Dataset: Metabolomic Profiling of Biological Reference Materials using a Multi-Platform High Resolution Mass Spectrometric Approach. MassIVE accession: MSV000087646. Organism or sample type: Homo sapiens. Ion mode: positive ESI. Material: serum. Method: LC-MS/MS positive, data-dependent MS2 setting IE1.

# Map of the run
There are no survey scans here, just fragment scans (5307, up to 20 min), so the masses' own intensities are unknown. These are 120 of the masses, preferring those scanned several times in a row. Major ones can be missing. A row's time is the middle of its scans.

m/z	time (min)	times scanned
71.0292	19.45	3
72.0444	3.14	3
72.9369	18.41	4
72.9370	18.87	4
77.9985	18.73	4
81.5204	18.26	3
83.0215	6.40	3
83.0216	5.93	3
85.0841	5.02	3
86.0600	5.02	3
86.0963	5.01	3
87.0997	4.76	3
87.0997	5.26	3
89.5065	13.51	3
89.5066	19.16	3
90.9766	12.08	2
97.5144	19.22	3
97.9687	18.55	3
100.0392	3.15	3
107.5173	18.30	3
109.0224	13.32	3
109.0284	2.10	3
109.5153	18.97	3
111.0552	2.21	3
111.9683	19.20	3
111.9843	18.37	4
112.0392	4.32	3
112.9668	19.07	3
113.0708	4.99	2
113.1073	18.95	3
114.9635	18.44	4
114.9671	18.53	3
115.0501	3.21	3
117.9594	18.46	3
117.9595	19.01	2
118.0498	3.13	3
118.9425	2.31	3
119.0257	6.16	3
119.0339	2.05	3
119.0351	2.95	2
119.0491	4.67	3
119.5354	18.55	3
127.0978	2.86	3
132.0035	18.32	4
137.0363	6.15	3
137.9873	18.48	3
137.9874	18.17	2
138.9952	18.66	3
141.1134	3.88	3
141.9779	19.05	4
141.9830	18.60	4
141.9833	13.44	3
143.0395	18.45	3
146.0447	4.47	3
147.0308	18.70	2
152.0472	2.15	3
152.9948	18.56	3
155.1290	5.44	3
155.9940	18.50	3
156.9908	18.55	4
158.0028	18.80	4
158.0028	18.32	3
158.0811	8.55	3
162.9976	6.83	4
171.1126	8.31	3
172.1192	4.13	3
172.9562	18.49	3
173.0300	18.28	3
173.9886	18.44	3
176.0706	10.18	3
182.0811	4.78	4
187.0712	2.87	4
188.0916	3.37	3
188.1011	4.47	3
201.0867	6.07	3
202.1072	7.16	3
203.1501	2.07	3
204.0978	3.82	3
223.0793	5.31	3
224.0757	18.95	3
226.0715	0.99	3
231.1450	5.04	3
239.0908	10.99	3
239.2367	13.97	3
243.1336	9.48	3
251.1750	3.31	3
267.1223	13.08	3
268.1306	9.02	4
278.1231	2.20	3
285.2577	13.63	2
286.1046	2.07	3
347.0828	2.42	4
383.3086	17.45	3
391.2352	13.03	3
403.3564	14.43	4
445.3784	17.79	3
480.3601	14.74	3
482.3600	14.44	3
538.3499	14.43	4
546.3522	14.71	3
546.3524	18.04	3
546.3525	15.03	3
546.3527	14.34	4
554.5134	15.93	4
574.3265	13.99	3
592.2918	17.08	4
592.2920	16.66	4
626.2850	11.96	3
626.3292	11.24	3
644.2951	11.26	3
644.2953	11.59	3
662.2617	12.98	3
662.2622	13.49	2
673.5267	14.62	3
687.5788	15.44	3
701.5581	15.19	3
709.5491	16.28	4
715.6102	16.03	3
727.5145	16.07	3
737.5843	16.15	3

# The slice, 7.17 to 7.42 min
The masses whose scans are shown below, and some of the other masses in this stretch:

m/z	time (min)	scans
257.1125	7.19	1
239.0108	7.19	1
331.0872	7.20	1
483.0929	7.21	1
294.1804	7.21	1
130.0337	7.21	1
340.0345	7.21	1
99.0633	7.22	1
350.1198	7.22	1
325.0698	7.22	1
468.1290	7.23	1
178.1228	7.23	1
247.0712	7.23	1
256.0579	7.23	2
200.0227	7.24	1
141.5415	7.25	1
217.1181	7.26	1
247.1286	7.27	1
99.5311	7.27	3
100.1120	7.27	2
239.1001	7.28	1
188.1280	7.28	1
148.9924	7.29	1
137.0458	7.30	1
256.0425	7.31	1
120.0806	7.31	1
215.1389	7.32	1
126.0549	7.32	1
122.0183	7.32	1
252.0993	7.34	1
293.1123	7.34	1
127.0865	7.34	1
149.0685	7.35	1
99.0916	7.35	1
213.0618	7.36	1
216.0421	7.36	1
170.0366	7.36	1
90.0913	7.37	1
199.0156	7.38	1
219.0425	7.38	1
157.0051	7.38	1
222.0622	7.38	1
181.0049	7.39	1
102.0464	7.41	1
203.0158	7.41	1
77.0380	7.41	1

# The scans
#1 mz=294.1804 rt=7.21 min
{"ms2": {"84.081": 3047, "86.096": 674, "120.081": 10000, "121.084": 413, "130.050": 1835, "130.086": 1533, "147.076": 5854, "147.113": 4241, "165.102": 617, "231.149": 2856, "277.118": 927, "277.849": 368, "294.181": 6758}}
C15H24N3O3+; most likely C15H23N3O3 as [M+H]+. No structure assigned. (p = 0.91). Likely class: Carboxylic acids and derivatives.
Chance of each structure for C15H23N3O3 [M+H]+: 0.39 phenylalanyllysine, NCCCCC(NC(=O)C(N)Cc1ccccc1)C(=O)O; 0.25 Lysylphenylalanine, NCCCCC(N)C(=O)NC(Cc1ccccc1)C(=O)O; 0.03 NC(CCCCNC(=O)C(N)Cc1ccccc1)C(=O)O; 0.33 other
Assigned peaks: 294.181 C15H24N3O3+ (precursor); 231.149 C14H19N2O+; 165.102 C9H13N2O+; 147.113 C6H15N2O2+; 147.076 C5H11N2O3+; 130.086 C6H12NO2+; 130.050 C5H8NO3+; 120.081 C8H10N+; 86.096 C5H12N+; 84.081 C5H10N+

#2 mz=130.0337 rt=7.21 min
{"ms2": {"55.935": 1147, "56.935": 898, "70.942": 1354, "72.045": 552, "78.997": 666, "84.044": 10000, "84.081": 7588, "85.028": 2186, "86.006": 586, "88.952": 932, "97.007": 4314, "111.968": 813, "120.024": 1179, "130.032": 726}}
By mass alone: 84.044 C4H6NO+, 72.045 C3H6NO+.

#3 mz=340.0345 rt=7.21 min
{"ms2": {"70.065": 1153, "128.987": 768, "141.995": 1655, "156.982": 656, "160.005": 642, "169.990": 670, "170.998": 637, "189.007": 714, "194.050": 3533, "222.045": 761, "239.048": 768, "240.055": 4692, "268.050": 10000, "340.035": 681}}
Probably not a sample metabolite as such: iron adduct ion, FeC12H16N2O6+. (p = 0.63)

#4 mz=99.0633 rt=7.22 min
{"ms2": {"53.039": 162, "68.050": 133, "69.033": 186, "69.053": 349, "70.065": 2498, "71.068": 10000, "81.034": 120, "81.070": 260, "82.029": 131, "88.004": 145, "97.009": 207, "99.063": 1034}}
Tentative composition C5H8NO+. The selected precursor is its M+1 isotope peak.

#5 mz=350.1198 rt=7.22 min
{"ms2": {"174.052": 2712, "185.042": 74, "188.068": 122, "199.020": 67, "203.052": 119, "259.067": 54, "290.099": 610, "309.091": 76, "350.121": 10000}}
Mass differences fit C2H4O2 to 290.099. Formula candidates: C15H21NNaO7+ 0.09.

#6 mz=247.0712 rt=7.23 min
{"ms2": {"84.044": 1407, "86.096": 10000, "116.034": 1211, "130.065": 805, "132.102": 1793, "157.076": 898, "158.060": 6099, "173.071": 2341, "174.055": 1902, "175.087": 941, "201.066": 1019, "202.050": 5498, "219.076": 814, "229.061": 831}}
C12H11N2O4+; most likely C12H10N2O4 as [M+H]+. No structure assigned. (p = 0.79).
Chance of each structure for C12H10N2O4 [M+H]+: 0.15 O=C1NC2(C(=O)O)CCC(=O)N2c2ccccc21; 0.85 other
Assigned peaks: 229.061 C12H9N2O3+; 219.076 C11H11N2O3+; 202.050 C11H8NO3+; 201.066 C11H9N2O2+; 175.087 C10H11N2O+; 174.055 C10H8NO2+; 173.071 C10H9N2O+; 158.060 C10H8NO+; 157.076 C10H9N2+; 130.065 C9H8N+; 116.034 C4H6NO3+; 84.044 C4H6NO+

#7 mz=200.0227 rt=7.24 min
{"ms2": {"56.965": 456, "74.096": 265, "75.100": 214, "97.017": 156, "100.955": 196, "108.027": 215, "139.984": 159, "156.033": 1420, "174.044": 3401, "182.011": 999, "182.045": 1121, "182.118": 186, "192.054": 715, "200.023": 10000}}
Probably not a sample metabolite as such: calcium adduct ion, CaC6H10NO4+. (p = 0.54)

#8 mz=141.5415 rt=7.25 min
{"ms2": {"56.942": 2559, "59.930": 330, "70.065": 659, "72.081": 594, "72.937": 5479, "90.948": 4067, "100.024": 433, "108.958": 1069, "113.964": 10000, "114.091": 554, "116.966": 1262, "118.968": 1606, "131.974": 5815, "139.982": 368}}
Likely inorganic or metal-containing ion. (p = 0.80)

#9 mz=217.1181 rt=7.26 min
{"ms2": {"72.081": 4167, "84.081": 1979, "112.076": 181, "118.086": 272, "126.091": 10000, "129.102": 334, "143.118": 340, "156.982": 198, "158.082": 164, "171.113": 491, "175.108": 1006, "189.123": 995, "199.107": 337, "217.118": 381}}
C9H17N2O4+; most likely C9H16N2O4 as [M+H]+. No structure assigned. (p = 0.97). Likely class: Carboxylic acids and derivatives.
Chance of each structure for C9H16N2O4 [M+H]+: 0.41 6-acetamido-2-formamidohexanoic acid, CC(=O)NCCCCC(NC=O)C(=O)O; 0.04 2-acetamido-6-formamidohexanoic acid, CC(=O)NC(CCCCNC=O)C(=O)O (in silico); 0.55 other
Assigned peaks: 217.118 C9H17N2O4+ (precursor); 189.123 C8H17N2O3+; 175.108 C7H15N2O3+; 171.113 C8H15N2O2+; 126.091 C7H12NO+; 84.081 C5H10N+; 72.081 C4H10N+

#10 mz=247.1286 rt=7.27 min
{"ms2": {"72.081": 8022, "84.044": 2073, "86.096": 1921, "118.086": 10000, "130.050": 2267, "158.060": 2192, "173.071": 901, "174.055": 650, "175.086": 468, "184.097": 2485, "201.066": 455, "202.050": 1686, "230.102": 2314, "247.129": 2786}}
[M+H]+ of C10H18N2O5; best candidate, uncertain: gamma-glutamylvaline, CC(C)C(NC(=O)CCC(N)C(=O)O)C(=O)O. (p = 0.68). Likely class: Carboxylic acids and derivatives.
Chance of each structure for C10H18N2O5 [M+H]+: 0.68 gamma-glutamylvaline, CC(C)C(NC(=O)CCC(N)C(=O)O)C(=O)O; 0.04 2-amino-5-[[(1S)-1-carboxybutyl]amino]-5-oxopentanoic acid, CCCC(NC(=O)CCC(N)C(=O)O)C(=O)O; 0.28 other
Assigned peaks: 247.129 C10H19N2O5+ (precursor); 230.102 C10H16NO5+; 184.097 C9H14NO3+; 175.086 C10H11N2O+; 158.060 C10H8NO+; 130.050 C5H8NO3+; 118.086 C5H12NO2+; 86.096 C5H12N+; 84.044 C4H6NO+; 72.081 C4H10N+

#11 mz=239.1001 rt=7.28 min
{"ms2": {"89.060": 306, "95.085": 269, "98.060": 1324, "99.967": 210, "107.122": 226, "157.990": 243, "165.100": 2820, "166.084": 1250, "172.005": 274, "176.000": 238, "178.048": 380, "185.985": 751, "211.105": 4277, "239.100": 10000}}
Appears at about the same time as scan 9, and together they fit one molecule, C9H16N2O4, as [M+H]+ there and [M+Na]+ here. The ion is then C9H16N2NaO4+.
Assigned peaks: 239.100 C9H16N2NaO4+ (precursor); 211.105 C8H16N2NaO3+; 178.048 C7H9NNaO3+; 166.084 C7H13NNaO2+; 165.100 C7H14N2NaO+; 98.060 C5H8NO+; 95.085 C7H11+; 89.060 C4H9O2+

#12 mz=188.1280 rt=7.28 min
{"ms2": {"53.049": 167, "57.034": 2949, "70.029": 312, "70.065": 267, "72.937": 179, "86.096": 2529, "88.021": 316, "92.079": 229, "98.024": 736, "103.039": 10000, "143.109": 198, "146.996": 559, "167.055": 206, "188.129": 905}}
C9H18NO3+; most likely C9H17NO3 as [M+H]+. No structure assigned. (p = 0.91).
Assigned peaks: 188.129 C9H18NO3+ (precursor); 103.039 C4H7O3+; 98.024 C4H4NO2+; 86.096 C5H12N+; 57.034 C3H5O+

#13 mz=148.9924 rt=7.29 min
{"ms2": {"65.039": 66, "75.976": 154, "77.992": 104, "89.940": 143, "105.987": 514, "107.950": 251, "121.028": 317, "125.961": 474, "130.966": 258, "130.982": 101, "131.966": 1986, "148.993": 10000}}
Likely inorganic or metal-containing ion. (p = 0.80)

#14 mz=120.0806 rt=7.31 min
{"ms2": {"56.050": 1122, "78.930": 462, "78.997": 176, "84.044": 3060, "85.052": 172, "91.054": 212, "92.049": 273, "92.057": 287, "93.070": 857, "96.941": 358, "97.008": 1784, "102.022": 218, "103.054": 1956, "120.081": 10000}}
Composition C8H10N+; not identified further.

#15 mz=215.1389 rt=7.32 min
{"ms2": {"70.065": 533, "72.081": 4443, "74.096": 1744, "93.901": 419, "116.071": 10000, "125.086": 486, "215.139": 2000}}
[M+H]+ of C10H18N2O3; probably Valylproline, CC(C)C(N)C(=O)N1CCCC1C(=O)O or a near isomer. (p = 0.75). Likely class: Carboxylic acids and derivatives.
Assigned peaks: 215.139 C10H19N2O3+ (precursor); 116.071 C5H10NO2+; 74.096 C4H12N+; 72.081 C4H10N+; 70.065 C4H8N+

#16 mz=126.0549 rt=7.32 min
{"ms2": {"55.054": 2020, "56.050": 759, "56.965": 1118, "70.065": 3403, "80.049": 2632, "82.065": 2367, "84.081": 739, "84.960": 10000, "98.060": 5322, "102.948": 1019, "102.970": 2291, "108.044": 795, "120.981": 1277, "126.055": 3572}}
Composition C6H8NO2+; not identified further. (p = 0.99).
Assigned peaks: 126.055 C6H8NO2+ (precursor); 108.044 C6H6NO+; 98.060 C5H8NO+; 82.065 C5H8N+; 80.049 C5H6N+; 70.065 C4H8N+; 56.050 C3H6N+; 55.054 C4H7+

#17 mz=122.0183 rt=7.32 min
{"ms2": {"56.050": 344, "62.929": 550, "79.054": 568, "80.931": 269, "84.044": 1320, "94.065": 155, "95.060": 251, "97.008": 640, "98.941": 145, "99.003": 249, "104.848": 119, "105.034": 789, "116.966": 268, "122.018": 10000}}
Unassigned.

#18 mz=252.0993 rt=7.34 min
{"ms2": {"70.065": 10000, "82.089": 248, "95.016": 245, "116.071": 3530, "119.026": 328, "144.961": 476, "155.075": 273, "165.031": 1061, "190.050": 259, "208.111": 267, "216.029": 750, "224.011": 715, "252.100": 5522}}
Tentative composition C11H19KNO3+. This ion alone may not settle the call. (p = 0.62).
Assigned peaks: 252.100 C11H19KNO3+ (precursor); 165.031 C7H10KO2+; 116.071 C5H10NO2+; 70.065 C4H8N+

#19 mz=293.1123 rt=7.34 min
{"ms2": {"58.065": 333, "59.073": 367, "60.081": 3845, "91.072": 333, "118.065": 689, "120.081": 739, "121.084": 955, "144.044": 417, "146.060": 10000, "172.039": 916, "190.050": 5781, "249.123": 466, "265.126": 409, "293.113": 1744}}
Formula candidates: C14H17N2O5+ 0.58. If right, neutral C14H16N2O5, [M+H]+. Assuming C14H17N2O5+: assigned ions: 249.123 C13H17N2O3+, 190.050 C10H8NO3+, 172.039 C10H6NO2+, 146.060 C9H8NO+, 144.044 C9H6NO+, 120.081 C8H10N+, 118.065 C8H8N+, 60.081 C3H10N+.

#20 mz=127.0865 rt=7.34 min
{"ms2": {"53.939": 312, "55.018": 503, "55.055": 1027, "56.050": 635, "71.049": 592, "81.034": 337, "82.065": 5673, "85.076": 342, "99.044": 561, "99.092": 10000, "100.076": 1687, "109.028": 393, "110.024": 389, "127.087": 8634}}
Composition C6H11N2O+; not identified further. (p = 0.97).
Assigned peaks: 127.087 C6H11N2O+ (precursor); 100.076 C5H10NO+; 99.092 C5H11N2+; 82.065 C5H8N+; 71.049 C4H7O+; 56.050 C3H6N+; 55.055 C4H7+; 55.018 C3H3O+

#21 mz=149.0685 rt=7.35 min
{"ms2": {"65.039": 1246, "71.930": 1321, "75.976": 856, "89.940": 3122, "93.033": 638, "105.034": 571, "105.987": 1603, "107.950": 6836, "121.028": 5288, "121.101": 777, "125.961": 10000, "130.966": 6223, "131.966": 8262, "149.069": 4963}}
Composition C6H10N2NaO+; not identified further. This ion alone may not settle the call.

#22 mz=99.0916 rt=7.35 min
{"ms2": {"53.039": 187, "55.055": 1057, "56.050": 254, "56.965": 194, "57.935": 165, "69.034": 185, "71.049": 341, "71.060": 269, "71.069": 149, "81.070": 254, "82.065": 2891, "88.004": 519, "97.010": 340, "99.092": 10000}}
C5H11N2+; most likely C5H10N2 as [M+H]+. No structure assigned. (p = 0.85).
Assigned peaks: 99.092 C5H11N2+ (precursor); 82.065 C5H8N+; 71.060 C3H7N2+; 56.050 C3H6N+; 55.055 C4H7+; 53.039 C4H5+

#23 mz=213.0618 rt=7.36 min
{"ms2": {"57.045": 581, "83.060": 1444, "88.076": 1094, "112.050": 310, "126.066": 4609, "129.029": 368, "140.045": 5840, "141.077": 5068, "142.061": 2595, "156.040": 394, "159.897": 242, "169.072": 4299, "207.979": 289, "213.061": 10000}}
C7H9N4O4+; most likely C7H8N4O4 as [M+H]+. No structure assigned. (p = 0.85).
Assigned peaks: 213.061 C7H9N4O4+ (precursor); 169.072 C6H9N4O2+; 156.040 C5H6N3O3+; 142.061 C5H8N3O2+; 141.077 C5H9N4O+; 140.045 C5H6N3O2+; 129.029 C4H5N2O3+; 126.066 C5H8N3O+; 112.050 C4H6N3O+; 83.060 C4H7N2+; 57.045 C2H5N2+

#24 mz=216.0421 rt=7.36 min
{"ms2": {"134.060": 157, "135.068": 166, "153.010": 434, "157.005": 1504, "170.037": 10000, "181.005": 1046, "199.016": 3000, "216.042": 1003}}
Neutral formula C9H10ClNO3 ([M+H]+); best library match 3-Chlorotyrosine, SMILES NC(Cc1ccc(O)c(Cl)c1)C(=O)O.
Assigned peaks: 216.042 C9H11ClNO3+ (precursor); 199.016 C9H8ClO3+; 181.005 C9H6ClO2+; 170.037 C8H9ClNO+; 157.005 C7H6ClO2+; 153.010 C8H6ClO+; 134.060 C8H8NO+

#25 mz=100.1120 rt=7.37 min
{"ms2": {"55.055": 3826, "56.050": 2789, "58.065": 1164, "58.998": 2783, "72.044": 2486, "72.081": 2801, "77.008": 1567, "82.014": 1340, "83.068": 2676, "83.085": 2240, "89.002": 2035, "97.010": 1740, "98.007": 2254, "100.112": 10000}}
C6H14N+; most likely C6H13N as [M+H]+. No structure assigned.

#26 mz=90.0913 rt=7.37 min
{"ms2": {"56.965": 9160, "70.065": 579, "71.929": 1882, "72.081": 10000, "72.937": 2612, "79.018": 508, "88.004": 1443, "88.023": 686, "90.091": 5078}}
Likely Dimethylethanolamine, CN(C)CCO (C4H11NO, [M+H]+).

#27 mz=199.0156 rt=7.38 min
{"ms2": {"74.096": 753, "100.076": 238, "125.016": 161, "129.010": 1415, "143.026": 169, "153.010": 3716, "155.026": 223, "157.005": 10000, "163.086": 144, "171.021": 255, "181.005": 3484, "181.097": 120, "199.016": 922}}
Appears at about the same time as scan 24, and the two masses fit one molecule, C9H10ClNO3, as [M+H]+ there and [M+H-NH3]+ here. The ion is then C9H8ClO3+.
Assigned peaks: 199.016 C9H8ClO3+ (precursor); 181.005 C9H6ClO2+; 157.005 C7H6ClO2+; 153.010 C8H6ClO+; 129.010 C6H6ClO+

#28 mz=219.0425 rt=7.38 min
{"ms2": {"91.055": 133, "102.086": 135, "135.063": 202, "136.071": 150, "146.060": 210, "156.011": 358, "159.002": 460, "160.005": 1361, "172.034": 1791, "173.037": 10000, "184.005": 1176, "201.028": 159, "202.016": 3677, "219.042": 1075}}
Probably not a sample metabolite as such: iron adduct ion, FeC6H15N2O3+. (p = 0.66)

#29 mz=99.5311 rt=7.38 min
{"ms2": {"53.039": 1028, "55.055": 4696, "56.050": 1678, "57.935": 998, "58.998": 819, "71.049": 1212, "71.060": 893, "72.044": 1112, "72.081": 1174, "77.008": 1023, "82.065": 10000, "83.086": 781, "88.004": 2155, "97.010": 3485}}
No annotation.

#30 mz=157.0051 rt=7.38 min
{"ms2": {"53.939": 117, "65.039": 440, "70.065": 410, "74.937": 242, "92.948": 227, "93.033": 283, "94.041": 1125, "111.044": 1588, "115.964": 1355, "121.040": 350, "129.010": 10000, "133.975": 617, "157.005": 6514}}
C7H6ClO2+; most likely C7H5ClO2 as [M+H]+. No structure assigned. (p = 0.97).
Assigned peaks: 157.005 C7H6ClO2+ (precursor); 129.010 C6H6ClO+; 94.041 C6H6O+•; 65.039 C5H5+

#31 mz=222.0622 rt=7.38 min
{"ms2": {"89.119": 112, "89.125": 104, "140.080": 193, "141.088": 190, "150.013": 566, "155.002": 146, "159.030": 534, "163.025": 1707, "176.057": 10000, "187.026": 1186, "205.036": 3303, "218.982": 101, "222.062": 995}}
Level 4: C8H7N5O3 | [M+H]+.
Assigned peaks: 222.062 C8H8N5O3+ (precursor); 205.036 C8H5N4O3+; 176.057 C7H6N5O+

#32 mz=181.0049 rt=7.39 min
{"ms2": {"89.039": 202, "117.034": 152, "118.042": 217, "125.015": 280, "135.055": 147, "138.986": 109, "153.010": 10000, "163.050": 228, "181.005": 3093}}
Composition C9H6ClO2+; not identified further. Possibly formed in the source. (p = 0.98).
Assigned peaks: 181.005 C9H6ClO2+ (precursor); 153.010 C8H6ClO+

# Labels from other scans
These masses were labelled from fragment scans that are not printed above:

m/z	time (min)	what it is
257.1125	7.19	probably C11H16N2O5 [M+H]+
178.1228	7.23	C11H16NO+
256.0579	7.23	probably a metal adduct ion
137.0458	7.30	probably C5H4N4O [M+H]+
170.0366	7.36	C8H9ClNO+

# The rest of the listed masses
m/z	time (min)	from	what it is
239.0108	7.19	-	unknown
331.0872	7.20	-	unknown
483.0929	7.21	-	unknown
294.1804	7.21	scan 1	probably C15H23N3O3 [M+H]+
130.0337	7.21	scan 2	unknown
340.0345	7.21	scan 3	probably an iron adduct ion
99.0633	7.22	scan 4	perhaps an isotope peak of C5H8NO+
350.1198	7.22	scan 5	unknown
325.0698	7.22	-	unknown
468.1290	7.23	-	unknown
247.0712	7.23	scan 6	probably C12H10N2O4 [M+H]+
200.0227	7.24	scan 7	probably a calcium adduct ion
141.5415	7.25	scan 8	probably an inorganic or metal-containing ion
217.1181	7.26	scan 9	probably C9H16N2O4 [M+H]+
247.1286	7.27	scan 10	tentatively gamma-glutamylvaline, C10H18N2O5 [M+H]+
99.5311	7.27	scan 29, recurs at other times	unknown (perhaps background, or a peak's tail)
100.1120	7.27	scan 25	probably C6H13N [M+H]+
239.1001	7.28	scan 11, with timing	probably [M+Na]+ of the molecule that gives 217.1181 (C9H16N2O4)
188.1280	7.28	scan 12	probably C9H17NO3 [M+H]+
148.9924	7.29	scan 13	probably an inorganic or metal-containing ion
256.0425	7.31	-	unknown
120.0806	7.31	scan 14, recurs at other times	probably C8H10N+ (perhaps background, or a peak's tail)
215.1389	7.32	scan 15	likely Valylproline or an isomer, C10H18N2O3 [M+H]+
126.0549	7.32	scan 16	C6H8NO2+
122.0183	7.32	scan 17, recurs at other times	unknown (perhaps background, or a peak's tail)
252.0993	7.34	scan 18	tentatively C11H19KNO3+
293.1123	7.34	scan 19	unknown
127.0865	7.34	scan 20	C6H11N2O+
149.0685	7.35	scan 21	probably C6H10N2NaO+
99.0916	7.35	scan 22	probably C5H10N2 [M+H]+
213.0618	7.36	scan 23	probably C7H8N4O4 [M+H]+
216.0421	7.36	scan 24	putatively 3-Chlorotyrosine, C9H10ClNO3 [M+H]+
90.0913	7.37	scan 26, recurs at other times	likely Dimethylethanolamine, C4H11NO [M+H]+ (perhaps background, or a peak's tail)
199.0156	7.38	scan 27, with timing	probably [M+H-NH3]+ of the molecule that gives 216.0421 (putatively 3-Chlorotyrosine)
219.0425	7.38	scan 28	probably an iron adduct ion
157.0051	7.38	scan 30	probably C7H5ClO2 [M+H]+
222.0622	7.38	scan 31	probably C8H7N5O3 [M+H]+
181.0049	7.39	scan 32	C9H6ClO2+
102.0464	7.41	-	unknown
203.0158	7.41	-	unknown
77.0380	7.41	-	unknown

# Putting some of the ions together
- At 7.26 min, 2 masses probably come from one molecule, C9H16N2O4: 217.1181 [M+H]+ and 239.1001 [M+Na]+.
- At 7.36 min, 2 masses probably come from one molecule, putatively 3-Chlorotyrosine (C9H10ClNO3): 216.0421 [M+H]+ and 199.0156 [M+H-NH3]+.